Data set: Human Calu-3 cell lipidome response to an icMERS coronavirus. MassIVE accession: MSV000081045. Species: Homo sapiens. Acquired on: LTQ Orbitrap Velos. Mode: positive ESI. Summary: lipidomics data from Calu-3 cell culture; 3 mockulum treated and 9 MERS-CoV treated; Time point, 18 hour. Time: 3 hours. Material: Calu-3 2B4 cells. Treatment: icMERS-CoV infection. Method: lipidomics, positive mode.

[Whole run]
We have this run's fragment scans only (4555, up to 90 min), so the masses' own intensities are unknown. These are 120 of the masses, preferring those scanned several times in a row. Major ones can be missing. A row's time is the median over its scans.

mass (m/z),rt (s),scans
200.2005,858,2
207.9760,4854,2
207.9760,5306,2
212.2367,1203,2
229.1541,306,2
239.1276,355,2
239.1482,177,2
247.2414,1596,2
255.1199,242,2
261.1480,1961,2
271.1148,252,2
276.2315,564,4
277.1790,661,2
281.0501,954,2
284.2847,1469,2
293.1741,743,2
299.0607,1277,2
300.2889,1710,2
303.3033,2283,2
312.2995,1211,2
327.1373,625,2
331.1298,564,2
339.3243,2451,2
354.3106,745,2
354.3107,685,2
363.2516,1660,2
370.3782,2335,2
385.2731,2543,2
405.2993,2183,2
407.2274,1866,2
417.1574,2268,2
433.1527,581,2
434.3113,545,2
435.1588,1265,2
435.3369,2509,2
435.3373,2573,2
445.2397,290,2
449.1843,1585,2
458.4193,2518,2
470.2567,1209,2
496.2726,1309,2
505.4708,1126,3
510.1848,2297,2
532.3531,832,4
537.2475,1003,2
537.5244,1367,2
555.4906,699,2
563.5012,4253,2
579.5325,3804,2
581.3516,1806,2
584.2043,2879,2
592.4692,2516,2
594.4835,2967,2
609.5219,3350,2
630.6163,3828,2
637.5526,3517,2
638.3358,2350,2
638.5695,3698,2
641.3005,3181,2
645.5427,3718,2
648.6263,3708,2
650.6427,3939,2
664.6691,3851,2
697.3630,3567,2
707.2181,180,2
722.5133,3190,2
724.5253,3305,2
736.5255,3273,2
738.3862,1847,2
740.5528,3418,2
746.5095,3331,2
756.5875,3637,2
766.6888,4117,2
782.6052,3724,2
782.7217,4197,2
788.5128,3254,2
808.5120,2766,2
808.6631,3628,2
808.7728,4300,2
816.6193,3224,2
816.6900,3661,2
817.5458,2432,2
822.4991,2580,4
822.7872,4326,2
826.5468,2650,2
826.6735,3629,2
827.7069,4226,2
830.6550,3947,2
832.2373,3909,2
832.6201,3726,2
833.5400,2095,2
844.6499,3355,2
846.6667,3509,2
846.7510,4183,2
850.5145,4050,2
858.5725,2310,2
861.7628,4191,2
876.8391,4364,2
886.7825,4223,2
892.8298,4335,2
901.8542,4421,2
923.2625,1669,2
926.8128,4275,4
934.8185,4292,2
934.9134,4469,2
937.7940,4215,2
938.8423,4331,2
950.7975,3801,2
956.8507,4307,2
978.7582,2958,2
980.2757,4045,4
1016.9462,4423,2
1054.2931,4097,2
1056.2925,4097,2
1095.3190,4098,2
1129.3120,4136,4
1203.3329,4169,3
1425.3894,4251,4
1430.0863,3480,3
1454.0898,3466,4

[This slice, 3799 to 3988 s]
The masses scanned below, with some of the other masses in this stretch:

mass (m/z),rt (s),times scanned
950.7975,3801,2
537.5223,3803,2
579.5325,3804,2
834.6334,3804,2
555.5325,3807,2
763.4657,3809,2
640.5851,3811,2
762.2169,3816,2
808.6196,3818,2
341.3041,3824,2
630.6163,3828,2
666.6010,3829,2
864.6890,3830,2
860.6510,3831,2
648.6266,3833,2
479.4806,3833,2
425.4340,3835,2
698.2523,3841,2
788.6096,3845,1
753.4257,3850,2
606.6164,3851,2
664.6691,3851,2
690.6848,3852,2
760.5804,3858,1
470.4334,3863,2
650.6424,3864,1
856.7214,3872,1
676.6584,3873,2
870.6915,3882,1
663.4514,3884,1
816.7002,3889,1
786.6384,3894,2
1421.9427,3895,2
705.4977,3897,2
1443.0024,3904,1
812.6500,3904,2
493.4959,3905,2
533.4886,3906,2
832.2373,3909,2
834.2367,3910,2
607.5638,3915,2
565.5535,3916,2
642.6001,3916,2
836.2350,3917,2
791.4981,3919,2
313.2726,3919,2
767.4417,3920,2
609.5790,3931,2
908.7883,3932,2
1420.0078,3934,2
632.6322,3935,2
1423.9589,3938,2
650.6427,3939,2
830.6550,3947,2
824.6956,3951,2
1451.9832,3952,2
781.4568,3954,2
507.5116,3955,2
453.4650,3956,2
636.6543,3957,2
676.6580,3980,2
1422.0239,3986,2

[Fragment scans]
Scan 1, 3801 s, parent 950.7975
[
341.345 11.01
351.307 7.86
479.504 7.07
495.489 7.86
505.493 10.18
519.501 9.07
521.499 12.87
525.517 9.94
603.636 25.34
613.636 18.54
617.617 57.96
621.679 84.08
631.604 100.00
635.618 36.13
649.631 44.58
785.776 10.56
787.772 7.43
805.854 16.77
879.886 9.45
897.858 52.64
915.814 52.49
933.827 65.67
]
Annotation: The ion is C57H108NO9+. This scan alone may not settle the call.

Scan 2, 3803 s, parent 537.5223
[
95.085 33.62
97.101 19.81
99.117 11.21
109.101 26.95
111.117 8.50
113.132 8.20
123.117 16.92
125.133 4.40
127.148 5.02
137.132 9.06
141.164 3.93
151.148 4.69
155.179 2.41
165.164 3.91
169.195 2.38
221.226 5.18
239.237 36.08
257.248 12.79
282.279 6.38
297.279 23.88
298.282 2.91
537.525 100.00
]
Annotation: Ion formula probably C35H69O3+. Another ion of the same compound would help confirm this. (p = 0.57).
Assigned peaks: 95.085 C7H11+ | 97.101 C7H13+ | 99.117 C7H15+ | 109.101 C8H13+ | 111.117 C8H15+ | 113.132 C8H17+ | 123.117 C9H15+ | 125.133 C9H17+ | 127.148 C9H19+ | 137.132 C10H17+ | 141.164 C10H21+ | 151.148 C11H19+ | 155.179 C11H23+ | 165.164 C12H21+ | 169.195 C12H25+ | 221.226 C16H29+ | 239.237 C16H31O+ | 257.248 C16H33O2+ | 297.279 C19H37O2+ | 537.525 C35H69O3+ (precursor)

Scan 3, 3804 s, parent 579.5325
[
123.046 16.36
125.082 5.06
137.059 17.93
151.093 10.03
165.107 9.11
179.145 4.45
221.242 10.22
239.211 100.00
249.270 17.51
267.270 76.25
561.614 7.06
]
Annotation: The ion is C37H71O4+. This scan alone may not settle the call.

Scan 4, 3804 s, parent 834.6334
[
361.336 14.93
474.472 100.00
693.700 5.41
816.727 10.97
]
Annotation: The ion is C49H89NO7P+. This scan alone may not settle the call.

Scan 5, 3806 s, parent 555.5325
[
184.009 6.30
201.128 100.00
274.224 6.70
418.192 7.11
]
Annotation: Ion formula probably C35H71O4+. This scan alone may not settle the call.

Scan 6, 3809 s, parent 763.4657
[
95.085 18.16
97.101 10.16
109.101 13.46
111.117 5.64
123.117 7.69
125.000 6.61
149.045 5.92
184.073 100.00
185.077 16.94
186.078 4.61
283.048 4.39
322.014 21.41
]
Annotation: Low-mass fragments fit 123.117 C9H15+, 111.117 C8H15+, 109.101 C8H13+, 97.101 C7H13+, 95.085 C7H11+.

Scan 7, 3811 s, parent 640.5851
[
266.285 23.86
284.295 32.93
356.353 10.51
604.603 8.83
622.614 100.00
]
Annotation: The ion is C39H78NO5+. Some main peaks are unassigned, so the spectrum may be mixed.

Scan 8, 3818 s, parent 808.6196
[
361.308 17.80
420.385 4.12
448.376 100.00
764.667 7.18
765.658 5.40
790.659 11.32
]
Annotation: The ion is C47H87NO7P+. This scan alone may not settle the call.

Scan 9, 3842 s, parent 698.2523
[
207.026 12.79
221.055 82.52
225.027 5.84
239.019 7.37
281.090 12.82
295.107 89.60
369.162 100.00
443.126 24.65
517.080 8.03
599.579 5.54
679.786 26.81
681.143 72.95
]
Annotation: Reads as siloxane background ion. This scan alone may not settle the call. (p = 0.93)

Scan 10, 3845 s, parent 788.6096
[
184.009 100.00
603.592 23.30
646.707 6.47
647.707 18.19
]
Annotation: Ion formula probably C44H87NO8P+. This scan alone may not settle the call.

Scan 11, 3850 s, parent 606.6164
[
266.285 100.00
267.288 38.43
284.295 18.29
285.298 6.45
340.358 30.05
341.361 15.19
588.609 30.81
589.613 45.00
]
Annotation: Likely formula C40H79NO2 ([M+H]+, ion C40H80NO2+). (p = 0.89).
Assigned peaks: 266.285 C18H36N+ | 284.295 C18H38NO+ | 340.358 C22H46NO+ | 588.609 C40H78NO+ loss of H2O

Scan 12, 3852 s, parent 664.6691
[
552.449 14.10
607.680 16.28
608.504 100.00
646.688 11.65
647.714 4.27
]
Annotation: Reads as inorganic or metal-containing ion. (p = 0.65)

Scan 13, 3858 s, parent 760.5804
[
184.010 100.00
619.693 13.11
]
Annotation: Ion formula probably C42H83NO8P+.

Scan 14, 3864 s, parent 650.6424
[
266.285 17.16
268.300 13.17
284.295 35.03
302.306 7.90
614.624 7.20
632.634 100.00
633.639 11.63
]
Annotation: A weak lead: Cer 42:1;O2, C42H83NO3, [M+H]+. (p = 0.67).
Assigned peaks: 266.285 C18H36N+ | 268.300 C18H38N+ | 284.295 C18H38NO+ | 302.306 C18H40NO2+ | 614.624 C42H80NO+ loss of 2 H2O | 632.634 C42H82NO2+ loss of H2O

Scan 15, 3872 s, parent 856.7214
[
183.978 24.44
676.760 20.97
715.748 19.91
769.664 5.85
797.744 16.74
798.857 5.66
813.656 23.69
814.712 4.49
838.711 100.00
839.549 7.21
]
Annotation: A weak lead: HexCer 44:0;O4, C50H99NO10, [M+H-H2O]+.

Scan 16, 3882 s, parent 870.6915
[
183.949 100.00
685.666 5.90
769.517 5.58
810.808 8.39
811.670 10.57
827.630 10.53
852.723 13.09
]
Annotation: Ion formula probably C50H97NO8P+. Some main peaks are unassigned, so the spectrum may be mixed.

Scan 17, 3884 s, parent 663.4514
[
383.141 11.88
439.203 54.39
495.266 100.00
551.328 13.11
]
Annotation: Likely Tris(2,4-di-tert-butylphenyl)phosphate, CC(C)(C)c1ccc(OP(=O)(Oc2ccc(C(C)(C)C)cc2C(C)(C)C)Oc2ccc(C(C)(C)C)cc2C(C)(C)C)c(C(C)(C)C)c1 or a close isomer (C42H63O4P, [M+H]+). (p = 0.83).
Assigned peaks: 383.141 C22H24O4P+ | 439.203 C26H32O4P+ | 495.266 C30H40O4P+ | 551.328 C34H48O4P+
Structure candidates for C42H63O4P [M+H]+, most likely first: 0.43 Tris(2,4-di-tert-butylphenyl)phosphate, CC(C)(C)c1ccc(OP(=O)(Oc2ccc(C(C)(C)C)cc2C(C)(C)C)Oc2ccc(C(C)(C)C)cc2C(C)(C)C)c(C(C)(C)C)c1 | 0.03 tris(3,5-ditert-butylphenyl) phosphate, CC(C)(C)c1cc(OP(=O)(Oc2cc(C(C)(C)C)cc(C(C)(C)C)c2)Oc2cc(C(C)(C)C)cc(C(C)(C)C)c2)cc(C(C)(C)C)c1 | 0.54 something else

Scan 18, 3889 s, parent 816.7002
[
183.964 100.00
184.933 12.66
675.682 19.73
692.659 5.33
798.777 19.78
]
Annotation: Ion formula probably C47H96N2O6P+. What was isolated is the M+1 isotope of that ion.

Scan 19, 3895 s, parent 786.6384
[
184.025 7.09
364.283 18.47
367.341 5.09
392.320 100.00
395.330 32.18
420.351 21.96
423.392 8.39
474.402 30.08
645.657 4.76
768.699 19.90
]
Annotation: The ion is C45H89NO7P+. (p = 0.95). Class: Glycerophospholipids. This scan alone may not settle the call.
Assigned peaks: 645.657 C44H85O2+

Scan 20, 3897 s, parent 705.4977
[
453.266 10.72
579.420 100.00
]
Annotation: Ion formula probably C45H70O4P+. This scan alone may not settle the call. Some main peaks are unassigned, so the spectrum may be mixed.

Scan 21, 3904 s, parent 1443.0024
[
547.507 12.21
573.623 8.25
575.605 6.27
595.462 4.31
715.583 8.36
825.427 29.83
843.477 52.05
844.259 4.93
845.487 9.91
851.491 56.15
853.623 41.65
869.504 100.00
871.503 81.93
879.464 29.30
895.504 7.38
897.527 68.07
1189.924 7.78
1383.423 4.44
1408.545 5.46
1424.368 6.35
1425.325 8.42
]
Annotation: Ion formula probably C79H146NO17P2+. Some main peaks are unassigned, so the spectrum may be mixed.

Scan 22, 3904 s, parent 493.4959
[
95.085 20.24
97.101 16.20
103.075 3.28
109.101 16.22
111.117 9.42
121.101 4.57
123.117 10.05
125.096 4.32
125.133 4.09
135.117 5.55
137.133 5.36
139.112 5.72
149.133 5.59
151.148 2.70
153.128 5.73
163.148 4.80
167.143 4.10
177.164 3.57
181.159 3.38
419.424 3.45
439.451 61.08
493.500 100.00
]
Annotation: Ion formula probably C33H65O2+. This scan alone may not settle the call. (p = 0.73).
Assigned peaks: 95.085 C7H11+ | 97.101 C7H13+ | 103.075 C5H11O2+ | 109.101 C8H13+ | 111.117 C8H15+ | 121.101 C9H13+ | 123.117 C9H15+ | 125.096 C8H13O+ | 125.133 C9H17+ | 135.117 C10H15+ | 137.133 C10H17+ | 139.112 C9H15O+ | 149.133 C11H17+ | 151.148 C11H19+ | 153.128 C10H17O+ | 163.148 C12H19+ | 167.143 C11H19O+ | 177.164 C13H21+ | 181.159 C12H21O+ | 419.424 C29H55O+ loss of C4H10O | 439.451 C29H59O2+ loss of C4H6 | 493.500 C33H65O2+ (precursor)

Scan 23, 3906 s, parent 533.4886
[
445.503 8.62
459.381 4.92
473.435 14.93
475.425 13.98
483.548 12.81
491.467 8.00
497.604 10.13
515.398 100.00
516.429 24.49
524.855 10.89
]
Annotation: Ion formula probably C33H66NaO3+. Another ion of the same compound would help confirm this.

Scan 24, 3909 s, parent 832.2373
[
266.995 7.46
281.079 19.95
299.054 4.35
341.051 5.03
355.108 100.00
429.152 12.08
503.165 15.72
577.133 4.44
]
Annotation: Reads as siloxane background ion. This scan alone may not settle the call. (p = 0.93)

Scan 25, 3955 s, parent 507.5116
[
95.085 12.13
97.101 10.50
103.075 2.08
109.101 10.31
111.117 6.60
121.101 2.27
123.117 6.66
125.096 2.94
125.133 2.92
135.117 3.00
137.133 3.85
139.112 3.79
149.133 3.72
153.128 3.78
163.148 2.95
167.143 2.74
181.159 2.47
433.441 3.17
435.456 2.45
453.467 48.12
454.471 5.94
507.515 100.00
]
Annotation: Ion formula probably C34H67O2+. (p = 0.52).
Assigned peaks: 95.085 C7H11+ | 97.101 C7H13+ | 103.075 C5H11O2+ | 109.101 C8H13+ | 111.117 C8H15+ | 121.101 C9H13+ | 123.117 C9H15+ | 125.096 C8H13O+ | 125.133 C9H17+ | 135.117 C10H15+ | 137.133 C10H17+ | 139.112 C9H15O+ | 149.133 C11H17+ | 153.128 C10H17O+ | 163.148 C12H19+ | 167.143 C11H19O+ | 181.159 C12H21O+ | 433.441 C30H57O+ loss of C4H10O | 435.456 C30H59O+ loss of C4H8O | 453.467 C30H61O2+ loss of C4H6 | 507.515 C34H67O2+ (precursor)

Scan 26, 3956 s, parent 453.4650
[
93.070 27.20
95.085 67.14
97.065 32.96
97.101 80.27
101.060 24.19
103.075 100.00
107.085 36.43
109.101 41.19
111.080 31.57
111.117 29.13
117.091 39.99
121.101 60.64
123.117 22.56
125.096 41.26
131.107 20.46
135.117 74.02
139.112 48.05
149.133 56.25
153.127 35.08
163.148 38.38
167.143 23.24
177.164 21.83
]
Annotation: Ion formula probably C30H61O2+. (p = 0.81).
Assigned peaks: 93.070 C7H9+ | 95.085 C7H11+ | 97.065 C6H9O+ | 97.101 C7H13+ | 101.060 C5H9O2+ | 103.075 C5H11O2+ | 107.085 C8H11+ | 109.101 C8H13+ | 111.080 C7H11O+ | 111.117 C8H15+ | 117.091 C6H13O2+ | 121.101 C9H13+ | 123.117 C9H15+ | 125.096 C8H13O+ | 131.107 C7H15O2+ | 135.117 C10H15+ | 139.112 C9H15O+ | 149.133 C11H17+ | 153.127 C10H17O+ | 163.148 C12H19+ | 167.143 C11H19O+ | 177.164 C13H21+

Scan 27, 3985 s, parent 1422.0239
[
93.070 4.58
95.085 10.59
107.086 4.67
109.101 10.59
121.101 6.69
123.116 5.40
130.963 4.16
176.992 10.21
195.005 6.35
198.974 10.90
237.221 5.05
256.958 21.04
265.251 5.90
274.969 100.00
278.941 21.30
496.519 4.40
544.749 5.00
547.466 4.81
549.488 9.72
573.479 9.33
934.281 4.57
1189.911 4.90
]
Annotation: Low-mass fragments fit 123.116 C9H15+, 121.101 C9H13+, 109.101 C8H13+, 95.085 C7H11+.

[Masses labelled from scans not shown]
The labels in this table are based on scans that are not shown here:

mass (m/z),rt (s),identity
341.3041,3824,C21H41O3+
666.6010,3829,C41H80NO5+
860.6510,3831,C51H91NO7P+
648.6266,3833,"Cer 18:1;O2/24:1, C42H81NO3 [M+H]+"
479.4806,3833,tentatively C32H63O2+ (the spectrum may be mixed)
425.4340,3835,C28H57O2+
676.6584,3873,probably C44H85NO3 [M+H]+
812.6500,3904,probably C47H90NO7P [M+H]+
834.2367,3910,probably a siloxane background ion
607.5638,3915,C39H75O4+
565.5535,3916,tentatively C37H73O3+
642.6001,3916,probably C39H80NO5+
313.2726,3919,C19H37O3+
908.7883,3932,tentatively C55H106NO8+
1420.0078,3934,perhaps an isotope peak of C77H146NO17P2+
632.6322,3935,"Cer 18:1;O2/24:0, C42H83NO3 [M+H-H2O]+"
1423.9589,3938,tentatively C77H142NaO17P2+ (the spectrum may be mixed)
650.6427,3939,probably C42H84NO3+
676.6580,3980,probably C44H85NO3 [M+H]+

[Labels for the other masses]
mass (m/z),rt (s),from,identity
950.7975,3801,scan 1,probably C57H108NO9+
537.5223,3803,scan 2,tentatively C35H69O3+
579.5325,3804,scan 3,probably C37H71O4+
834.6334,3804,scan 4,probably C49H89NO7P+
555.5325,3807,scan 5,tentatively C35H71O4+
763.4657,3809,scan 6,unknown
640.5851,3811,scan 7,probably C39H78NO5+ (the spectrum may be mixed)
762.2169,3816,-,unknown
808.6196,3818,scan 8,probably C47H87NO7P+
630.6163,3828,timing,probably [M+H-H2O]+ of the molecule that gives 648.6266 (Cer 18:1;O2/24:1)
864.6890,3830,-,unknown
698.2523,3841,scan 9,probably a siloxane background ion
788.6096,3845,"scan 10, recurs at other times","tentatively C44H87NO8P+ (perhaps background, or a peak's tail)"
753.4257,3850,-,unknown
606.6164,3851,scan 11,probably C40H79NO2 [M+H]+
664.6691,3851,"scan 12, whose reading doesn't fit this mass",unknown
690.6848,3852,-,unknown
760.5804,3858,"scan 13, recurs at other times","tentatively C42H83NO8P+ (perhaps background, or a peak's tail)"
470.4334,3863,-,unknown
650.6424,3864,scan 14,"tentatively Cer 42:1;O2, C42H83NO3 [M+H]+"
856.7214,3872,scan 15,"tentatively HexCer 44:0;O4, C50H99NO10 [M+H-H2O]+"
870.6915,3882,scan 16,tentatively C50H97NO8P+ (the spectrum may be mixed)
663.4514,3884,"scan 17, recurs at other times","likely Tris(2,4-di-tert-butylphenyl)phosphate or an isomer, C42H63O4P [M+H]+, usually a lab contaminant (perhaps background, or a peak's tail)"
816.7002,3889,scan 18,perhaps an isotope peak of C47H96N2O6P+
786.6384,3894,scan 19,probably C45H89NO7P+
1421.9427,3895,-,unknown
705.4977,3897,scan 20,tentatively C45H70O4P+ (the spectrum may be mixed)
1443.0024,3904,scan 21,tentatively C79H146NO17P2+ (the spectrum may be mixed)
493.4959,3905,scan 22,tentatively C33H65O2+
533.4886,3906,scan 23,tentatively C33H66NaO3+
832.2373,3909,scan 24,probably a siloxane background ion
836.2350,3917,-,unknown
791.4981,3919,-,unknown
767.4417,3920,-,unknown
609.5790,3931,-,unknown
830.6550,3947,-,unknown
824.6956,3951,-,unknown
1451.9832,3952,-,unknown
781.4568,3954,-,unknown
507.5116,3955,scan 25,tentatively C34H67O2+
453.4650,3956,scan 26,tentatively C30H61O2+
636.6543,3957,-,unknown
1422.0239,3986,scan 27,unknown

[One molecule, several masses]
- At 3833 s, 2 masses probably come from one molecule, Cer 18:1;O2/24:1 (C42H81NO3): 648.6266 [M+H]+ and 630.6163 [M+H-H2O]+.